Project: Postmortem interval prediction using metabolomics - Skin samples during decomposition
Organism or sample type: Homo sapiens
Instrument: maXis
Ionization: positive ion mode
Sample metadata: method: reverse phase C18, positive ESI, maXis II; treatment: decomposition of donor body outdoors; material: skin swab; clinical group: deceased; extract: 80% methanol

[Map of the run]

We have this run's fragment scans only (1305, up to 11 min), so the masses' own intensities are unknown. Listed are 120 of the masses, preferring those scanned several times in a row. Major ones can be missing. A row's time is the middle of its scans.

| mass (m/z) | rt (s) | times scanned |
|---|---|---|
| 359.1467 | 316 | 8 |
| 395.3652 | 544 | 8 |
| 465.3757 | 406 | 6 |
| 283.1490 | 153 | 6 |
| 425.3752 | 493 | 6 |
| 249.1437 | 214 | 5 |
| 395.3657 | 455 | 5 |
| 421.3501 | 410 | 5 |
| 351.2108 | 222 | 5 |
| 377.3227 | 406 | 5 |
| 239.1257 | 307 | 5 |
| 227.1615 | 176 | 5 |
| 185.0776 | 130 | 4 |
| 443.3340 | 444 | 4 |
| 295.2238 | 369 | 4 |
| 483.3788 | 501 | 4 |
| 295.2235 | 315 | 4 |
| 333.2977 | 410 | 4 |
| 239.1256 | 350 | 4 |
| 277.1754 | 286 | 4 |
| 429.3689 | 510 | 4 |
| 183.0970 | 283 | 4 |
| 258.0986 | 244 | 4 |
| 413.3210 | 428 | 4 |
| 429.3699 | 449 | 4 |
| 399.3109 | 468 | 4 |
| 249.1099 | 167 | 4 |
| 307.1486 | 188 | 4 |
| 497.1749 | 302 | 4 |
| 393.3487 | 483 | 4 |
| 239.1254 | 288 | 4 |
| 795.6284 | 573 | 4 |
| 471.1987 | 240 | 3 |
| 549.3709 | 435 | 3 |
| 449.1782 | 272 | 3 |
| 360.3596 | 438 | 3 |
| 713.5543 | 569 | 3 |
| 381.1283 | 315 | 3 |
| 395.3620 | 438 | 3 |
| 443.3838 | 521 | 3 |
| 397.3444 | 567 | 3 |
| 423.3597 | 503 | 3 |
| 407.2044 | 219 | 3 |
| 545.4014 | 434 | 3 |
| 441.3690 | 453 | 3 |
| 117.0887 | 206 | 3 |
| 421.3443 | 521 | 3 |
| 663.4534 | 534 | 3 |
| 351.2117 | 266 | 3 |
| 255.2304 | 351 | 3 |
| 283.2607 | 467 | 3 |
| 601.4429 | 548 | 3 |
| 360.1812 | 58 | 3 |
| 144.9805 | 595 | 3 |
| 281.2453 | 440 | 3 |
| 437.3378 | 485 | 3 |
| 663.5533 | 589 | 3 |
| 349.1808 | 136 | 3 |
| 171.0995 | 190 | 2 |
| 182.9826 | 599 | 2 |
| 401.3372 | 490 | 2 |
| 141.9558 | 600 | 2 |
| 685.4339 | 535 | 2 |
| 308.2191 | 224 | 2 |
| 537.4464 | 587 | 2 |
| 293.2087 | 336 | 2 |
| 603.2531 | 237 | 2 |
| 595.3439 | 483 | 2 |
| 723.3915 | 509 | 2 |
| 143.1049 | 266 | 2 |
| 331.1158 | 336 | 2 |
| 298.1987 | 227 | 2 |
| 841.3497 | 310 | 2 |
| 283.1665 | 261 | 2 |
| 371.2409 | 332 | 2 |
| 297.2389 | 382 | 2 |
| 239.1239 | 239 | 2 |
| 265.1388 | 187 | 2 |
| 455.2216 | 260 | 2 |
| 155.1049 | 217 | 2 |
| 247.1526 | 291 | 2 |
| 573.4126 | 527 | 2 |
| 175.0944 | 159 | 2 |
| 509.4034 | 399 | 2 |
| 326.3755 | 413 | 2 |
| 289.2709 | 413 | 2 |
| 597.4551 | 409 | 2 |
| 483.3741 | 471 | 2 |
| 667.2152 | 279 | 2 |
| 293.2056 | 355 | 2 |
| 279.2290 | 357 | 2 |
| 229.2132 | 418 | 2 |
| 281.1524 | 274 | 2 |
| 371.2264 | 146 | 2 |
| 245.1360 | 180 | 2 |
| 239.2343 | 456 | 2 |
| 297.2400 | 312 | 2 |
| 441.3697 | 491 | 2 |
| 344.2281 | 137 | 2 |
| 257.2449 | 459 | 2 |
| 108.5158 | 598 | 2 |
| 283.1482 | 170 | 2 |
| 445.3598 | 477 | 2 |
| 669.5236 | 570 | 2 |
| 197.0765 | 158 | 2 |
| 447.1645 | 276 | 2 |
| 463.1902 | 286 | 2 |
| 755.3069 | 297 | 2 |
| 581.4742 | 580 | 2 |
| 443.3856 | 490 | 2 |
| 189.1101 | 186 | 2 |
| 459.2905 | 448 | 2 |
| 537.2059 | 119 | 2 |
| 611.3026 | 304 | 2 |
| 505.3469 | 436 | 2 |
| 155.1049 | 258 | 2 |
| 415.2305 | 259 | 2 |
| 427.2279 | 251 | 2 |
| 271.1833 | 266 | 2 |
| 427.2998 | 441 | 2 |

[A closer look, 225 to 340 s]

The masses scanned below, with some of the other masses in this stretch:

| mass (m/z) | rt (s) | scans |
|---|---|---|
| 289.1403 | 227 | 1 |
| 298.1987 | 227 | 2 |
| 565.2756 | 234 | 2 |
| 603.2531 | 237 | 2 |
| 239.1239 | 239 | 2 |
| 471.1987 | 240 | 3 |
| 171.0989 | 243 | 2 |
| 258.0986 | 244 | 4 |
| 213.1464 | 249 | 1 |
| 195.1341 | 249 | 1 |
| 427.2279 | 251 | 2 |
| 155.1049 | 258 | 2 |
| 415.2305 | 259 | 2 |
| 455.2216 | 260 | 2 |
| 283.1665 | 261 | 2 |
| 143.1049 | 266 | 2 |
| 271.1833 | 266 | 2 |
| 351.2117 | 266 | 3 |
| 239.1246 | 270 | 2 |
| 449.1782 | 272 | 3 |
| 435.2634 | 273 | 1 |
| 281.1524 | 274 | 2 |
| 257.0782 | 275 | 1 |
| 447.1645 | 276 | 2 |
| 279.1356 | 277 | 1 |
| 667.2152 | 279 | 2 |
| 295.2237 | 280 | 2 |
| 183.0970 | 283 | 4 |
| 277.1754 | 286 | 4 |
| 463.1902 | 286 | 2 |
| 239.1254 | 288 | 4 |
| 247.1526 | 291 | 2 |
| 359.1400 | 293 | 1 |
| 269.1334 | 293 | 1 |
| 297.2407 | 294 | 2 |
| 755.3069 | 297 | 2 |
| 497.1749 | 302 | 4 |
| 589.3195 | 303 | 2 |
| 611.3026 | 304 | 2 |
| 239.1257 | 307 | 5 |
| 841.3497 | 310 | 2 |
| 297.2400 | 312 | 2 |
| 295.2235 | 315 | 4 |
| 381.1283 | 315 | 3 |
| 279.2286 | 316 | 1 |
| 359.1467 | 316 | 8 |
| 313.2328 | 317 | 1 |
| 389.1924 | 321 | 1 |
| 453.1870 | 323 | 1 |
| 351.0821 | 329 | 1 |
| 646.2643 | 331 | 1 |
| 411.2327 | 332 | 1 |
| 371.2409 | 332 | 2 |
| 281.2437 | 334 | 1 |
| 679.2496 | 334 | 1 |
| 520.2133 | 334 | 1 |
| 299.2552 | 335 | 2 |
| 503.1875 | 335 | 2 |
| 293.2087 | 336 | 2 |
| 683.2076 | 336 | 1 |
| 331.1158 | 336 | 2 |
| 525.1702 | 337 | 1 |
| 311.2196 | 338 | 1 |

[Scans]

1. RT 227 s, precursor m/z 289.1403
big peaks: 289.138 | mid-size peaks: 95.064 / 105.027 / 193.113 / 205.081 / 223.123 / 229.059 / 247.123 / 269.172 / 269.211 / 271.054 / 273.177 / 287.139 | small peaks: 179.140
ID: Ion formula probably C15H22NaO4+. This ion alone may not settle the call.

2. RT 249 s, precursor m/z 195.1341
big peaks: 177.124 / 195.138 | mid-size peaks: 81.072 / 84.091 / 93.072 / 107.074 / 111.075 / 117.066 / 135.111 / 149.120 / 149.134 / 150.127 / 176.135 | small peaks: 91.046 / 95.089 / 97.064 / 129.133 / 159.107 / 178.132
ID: Mass differences fit H2O to 177.124. By mass alone: 135.111 C5H15N2O2+. No formula scored well. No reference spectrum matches.

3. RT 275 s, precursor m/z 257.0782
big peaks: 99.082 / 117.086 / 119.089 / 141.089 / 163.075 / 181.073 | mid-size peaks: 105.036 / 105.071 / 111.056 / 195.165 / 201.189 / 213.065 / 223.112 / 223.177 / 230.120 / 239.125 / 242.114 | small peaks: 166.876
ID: By mass alone: 111.056 C5H7N2O+, 99.082 C6H11O+. No formula scored well. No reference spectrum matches.

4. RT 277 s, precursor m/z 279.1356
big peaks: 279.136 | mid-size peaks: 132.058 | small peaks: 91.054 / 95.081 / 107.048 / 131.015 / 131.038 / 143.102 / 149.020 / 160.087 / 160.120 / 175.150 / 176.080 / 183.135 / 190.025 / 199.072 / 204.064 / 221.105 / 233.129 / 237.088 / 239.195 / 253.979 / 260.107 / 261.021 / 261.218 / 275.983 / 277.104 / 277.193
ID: Mass differences fit C3H6 to 237.088. Ranked ion formulas (unconfirmed): C14H19N2O4+ 0.12. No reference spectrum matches.

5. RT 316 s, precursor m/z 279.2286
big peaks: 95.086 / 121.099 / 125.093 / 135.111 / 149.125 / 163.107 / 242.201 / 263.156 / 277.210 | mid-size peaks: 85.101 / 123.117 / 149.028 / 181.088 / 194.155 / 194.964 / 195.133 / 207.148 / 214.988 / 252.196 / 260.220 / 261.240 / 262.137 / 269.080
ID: Ion formula C18H31O2+; adduct and structure open. This scan alone may not settle the call.

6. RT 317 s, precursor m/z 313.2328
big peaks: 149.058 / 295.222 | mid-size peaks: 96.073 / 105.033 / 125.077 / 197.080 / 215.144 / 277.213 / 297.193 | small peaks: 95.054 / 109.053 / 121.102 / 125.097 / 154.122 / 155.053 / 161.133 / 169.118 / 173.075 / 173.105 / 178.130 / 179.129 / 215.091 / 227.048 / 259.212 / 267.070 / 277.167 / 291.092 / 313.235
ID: Ion formula C18H33O4+; adduct and structure open. This scan alone may not settle the call. Much of the strong signal is not assigned to this ion.

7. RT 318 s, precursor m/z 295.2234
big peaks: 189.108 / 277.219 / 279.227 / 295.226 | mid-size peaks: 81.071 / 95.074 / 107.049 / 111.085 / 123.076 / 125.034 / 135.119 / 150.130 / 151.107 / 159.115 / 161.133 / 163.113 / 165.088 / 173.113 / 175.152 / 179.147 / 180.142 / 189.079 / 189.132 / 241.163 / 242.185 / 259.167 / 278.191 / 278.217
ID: Ion formula C18H31O3+; adduct and structure open. This scan alone may not settle the call. Much of the strong signal is not assigned to this ion.

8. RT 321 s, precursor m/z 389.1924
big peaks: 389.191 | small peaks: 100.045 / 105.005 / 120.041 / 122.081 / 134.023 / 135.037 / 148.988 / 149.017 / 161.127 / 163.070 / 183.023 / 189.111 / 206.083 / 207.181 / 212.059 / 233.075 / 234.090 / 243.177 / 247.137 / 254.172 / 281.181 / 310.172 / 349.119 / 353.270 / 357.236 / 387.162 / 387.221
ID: Ion formula probably C20H30NaO6+. This scan alone may not settle the call.

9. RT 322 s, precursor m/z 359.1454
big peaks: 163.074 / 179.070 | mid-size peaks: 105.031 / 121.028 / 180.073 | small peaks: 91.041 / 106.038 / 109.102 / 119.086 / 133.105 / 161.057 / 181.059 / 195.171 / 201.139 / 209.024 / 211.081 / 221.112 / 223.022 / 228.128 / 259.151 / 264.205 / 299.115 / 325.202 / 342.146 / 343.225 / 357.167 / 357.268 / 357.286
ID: Ion formula probably C20H23O6+.
Peak assignments:
- 109.102 C8H13+
- 121.028 C7H5O2+
- 163.074 C10H11O2+
- 179.070 C10H11O3+
- 223.022 C10H7O6+

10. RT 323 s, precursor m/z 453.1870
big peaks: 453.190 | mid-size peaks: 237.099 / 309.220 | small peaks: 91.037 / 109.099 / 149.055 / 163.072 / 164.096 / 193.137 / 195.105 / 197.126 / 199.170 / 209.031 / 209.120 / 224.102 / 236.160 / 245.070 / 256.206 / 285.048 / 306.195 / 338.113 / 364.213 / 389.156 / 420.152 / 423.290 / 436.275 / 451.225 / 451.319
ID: Ion formula probably C24H30NaO7+. This ion alone may not settle the call.

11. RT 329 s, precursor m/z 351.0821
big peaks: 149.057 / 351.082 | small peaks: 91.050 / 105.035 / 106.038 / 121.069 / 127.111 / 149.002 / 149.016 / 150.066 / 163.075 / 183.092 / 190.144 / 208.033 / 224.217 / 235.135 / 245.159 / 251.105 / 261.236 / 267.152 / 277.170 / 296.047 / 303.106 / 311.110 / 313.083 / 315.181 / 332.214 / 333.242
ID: Ion formula probably C18H16NaO6+.
Peak assignments:
- 105.035 C7H5O+
- 149.057 C7H10NaO2+
- 163.075 C10H11O2+
- 351.082 C18H16NaO6+ (precursor)

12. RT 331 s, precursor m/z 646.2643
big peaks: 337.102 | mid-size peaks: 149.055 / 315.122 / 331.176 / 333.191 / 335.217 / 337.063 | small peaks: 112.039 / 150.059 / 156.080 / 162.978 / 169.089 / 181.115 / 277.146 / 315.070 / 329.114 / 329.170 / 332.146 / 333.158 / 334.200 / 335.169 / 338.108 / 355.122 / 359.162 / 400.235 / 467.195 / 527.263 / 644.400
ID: [2M+NH4]+ of C18H18O5; best candidate, uncertain: Diethylene glycol dibenzoate, O=C(OCCOCCOC(=O)c1ccccc1)c1ccccc1. This ion alone may not settle the call.
Peak assignments:
- 315.070 C13H15O9+
- 315.122 C18H19O5+
- 329.114 C22H17O3+
- 331.176 C16H27O7+
- 332.146 C25H18N+
- 333.191 C16H29O7+
- 335.169 C15H27O8+

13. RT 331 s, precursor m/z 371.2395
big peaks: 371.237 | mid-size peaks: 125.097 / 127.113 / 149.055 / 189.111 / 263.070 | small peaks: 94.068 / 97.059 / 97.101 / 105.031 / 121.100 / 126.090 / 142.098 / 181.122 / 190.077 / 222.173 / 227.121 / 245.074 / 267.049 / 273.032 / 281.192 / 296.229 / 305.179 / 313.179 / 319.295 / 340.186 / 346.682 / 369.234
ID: By mass alone: 127.113 C8H15O+, 97.101 C7H13+. No formula scored well. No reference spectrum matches.

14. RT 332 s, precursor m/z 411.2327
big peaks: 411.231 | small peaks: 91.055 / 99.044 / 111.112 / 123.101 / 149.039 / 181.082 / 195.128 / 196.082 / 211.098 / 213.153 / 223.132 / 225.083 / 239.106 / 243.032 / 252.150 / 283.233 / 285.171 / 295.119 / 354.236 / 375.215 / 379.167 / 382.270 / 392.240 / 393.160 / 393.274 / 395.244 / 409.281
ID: Ion formula C20H36NaO7+; adduct and structure open. This ion alone may not settle the call.

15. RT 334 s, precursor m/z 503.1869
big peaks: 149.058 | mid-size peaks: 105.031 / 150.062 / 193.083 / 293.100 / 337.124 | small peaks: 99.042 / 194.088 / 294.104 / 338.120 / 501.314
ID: Ion formula probably C26H31O10+. This ion alone may not settle the call. Much of the strong signal is not assigned to this ion.

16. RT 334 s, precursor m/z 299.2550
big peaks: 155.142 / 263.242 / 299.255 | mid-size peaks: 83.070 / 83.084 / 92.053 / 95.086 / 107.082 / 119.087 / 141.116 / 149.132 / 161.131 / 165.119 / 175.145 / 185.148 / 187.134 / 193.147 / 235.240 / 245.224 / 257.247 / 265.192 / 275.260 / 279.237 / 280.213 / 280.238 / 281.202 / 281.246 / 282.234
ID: Ion formula C18H35O3+; adduct and structure open. This scan alone may not settle the call.

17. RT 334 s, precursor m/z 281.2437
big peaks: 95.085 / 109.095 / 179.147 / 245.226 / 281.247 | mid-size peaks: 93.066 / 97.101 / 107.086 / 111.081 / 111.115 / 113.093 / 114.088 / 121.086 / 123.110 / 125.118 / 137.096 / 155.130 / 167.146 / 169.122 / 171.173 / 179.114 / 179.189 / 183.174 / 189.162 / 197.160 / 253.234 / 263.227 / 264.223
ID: Ion formula C18H33O2+; adduct and structure open. This scan alone may not settle the call. Much of the strong signal is not assigned to this ion.

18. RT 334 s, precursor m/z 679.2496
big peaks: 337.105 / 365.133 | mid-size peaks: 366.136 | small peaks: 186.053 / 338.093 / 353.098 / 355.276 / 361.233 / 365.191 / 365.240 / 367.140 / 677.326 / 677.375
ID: Likely formula C19H20O5 ([2M+Na]+, ion C38H40NaO10+). This ion alone may not settle the call.

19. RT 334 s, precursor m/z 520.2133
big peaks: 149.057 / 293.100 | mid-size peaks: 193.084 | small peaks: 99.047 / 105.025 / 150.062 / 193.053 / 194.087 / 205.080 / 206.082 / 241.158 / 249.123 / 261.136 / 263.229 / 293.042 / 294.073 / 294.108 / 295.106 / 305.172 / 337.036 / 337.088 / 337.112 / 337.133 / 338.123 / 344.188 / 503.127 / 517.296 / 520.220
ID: Ion formula C26H34NO10+; adduct and structure open. This scan alone may not settle the call. Much of the strong signal is not assigned to this ion.

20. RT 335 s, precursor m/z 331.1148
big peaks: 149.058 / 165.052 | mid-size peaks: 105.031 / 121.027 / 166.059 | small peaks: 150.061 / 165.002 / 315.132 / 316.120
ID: Ion formula C18H19O6+; adduct and structure open. This scan alone may not settle the call. Much of the strong signal is not assigned to this ion.

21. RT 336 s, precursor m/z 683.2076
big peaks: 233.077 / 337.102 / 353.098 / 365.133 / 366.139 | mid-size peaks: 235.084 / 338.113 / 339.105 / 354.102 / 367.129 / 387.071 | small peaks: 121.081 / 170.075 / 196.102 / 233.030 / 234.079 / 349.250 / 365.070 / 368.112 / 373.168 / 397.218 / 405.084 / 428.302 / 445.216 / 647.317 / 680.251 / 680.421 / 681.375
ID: Likely formula C18H18O6 ([2M+Na]+, ion C36H36NaO12+). This ion alone may not settle the call.
Peak assignments:
- 233.030 C8H9O8+
- 233.077 C11H14NaO4+
- 367.129 C23H20NaO3+
- 405.084 C19H17O10+

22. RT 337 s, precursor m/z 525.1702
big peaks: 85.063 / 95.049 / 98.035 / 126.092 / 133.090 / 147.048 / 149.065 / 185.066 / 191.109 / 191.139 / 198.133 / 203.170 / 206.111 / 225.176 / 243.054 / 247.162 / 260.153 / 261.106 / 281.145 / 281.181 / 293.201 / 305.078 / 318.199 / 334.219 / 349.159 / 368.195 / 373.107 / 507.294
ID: Ion formula C26H30NaO10+; adduct and structure open. This ion alone may not settle the call.

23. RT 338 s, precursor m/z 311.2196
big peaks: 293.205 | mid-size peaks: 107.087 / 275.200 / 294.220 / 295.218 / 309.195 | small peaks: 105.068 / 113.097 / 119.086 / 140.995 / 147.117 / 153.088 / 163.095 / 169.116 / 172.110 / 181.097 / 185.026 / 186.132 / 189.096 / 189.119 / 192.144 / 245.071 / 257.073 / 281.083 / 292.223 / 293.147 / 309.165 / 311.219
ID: Ion formula C18H31O4+; adduct and structure open. This scan alone may not settle the call.

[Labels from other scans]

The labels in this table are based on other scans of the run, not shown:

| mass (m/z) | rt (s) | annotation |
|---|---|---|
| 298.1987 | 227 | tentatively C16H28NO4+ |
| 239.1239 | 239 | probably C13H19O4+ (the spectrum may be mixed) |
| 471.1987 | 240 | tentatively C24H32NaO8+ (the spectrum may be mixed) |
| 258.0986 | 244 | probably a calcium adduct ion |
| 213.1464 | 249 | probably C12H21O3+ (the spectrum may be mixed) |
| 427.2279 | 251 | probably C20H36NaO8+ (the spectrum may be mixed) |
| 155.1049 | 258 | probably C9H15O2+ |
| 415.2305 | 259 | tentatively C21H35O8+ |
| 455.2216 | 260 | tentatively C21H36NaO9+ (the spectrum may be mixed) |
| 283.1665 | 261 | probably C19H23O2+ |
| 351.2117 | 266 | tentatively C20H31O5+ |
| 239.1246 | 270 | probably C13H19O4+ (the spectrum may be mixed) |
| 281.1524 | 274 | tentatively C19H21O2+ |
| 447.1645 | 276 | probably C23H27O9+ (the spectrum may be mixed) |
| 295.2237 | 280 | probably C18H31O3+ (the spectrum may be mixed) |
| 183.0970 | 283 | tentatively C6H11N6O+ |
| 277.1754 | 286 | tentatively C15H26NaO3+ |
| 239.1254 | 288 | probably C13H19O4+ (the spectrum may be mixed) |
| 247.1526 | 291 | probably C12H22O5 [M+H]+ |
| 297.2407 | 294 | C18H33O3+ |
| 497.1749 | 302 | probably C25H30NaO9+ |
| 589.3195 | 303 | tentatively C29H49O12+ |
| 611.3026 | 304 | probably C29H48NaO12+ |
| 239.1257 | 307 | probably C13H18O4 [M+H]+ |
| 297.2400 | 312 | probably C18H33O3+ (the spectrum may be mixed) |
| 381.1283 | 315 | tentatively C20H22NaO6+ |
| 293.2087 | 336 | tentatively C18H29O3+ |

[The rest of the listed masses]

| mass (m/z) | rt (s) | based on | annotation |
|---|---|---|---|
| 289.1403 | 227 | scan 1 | tentatively C15H22NaO4+ |
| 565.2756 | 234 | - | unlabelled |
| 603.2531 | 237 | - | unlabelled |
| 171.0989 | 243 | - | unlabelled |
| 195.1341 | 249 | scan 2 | unlabelled |
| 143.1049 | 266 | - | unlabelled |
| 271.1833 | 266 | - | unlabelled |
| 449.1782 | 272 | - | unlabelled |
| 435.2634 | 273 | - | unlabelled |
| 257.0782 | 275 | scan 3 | unlabelled |
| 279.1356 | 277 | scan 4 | unlabelled |
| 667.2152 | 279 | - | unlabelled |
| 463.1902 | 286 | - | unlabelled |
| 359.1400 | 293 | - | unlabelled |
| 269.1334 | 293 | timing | probably [M+Na]+ of the molecule that gives 247.1526 (C12H22O5) |
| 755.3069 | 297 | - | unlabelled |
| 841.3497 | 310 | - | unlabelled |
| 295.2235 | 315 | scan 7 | probably C18H31O3+ (the spectrum may be mixed) |
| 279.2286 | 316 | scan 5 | probably C18H31O2+ |
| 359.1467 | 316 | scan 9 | tentatively C20H23O6+ |
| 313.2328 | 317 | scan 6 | probably C18H33O4+ (the spectrum may be mixed) |
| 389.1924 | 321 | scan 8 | tentatively C20H30NaO6+ |
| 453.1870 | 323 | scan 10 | tentatively C24H30NaO7+ |
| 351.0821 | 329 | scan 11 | tentatively C18H16NaO6+ |
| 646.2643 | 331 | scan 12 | tentatively Diethylene glycol dibenzoate, C18H18O5 [2M+NH4]+, usually a lab contaminant |
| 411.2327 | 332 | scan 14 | probably C20H36NaO7+ |
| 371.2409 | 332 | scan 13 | unlabelled |
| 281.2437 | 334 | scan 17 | probably C18H33O2+ (the spectrum may be mixed) |
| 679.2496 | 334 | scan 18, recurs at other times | probably C19H20O5 [2M+Na]+ (perhaps background, or a peak's tail) |
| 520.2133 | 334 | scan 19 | probably C26H34NO10+ (the spectrum may be mixed) |
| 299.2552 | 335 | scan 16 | probably C18H35O3+ |
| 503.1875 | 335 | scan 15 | tentatively C26H31O10+ (the spectrum may be mixed) |
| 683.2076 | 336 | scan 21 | probably C18H18O6 [2M+Na]+ |
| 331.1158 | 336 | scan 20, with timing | probably [M+H]+ of the molecule that gives 683.2076 (C18H18O6) |
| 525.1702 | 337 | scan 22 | probably C26H30NaO10+ |
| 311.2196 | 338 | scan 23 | probably C18H31O4+ |

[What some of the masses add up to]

- At 291 s, 2 masses probably come from one molecule, C12H22O5: 247.1526 [M+H]+ and 269.1334 [M+Na]+.
- At 336 s, 2 masses probably come from one molecule, C18H18O6: 683.2076 [2M+Na]+ and 331.1158 [M+H]+.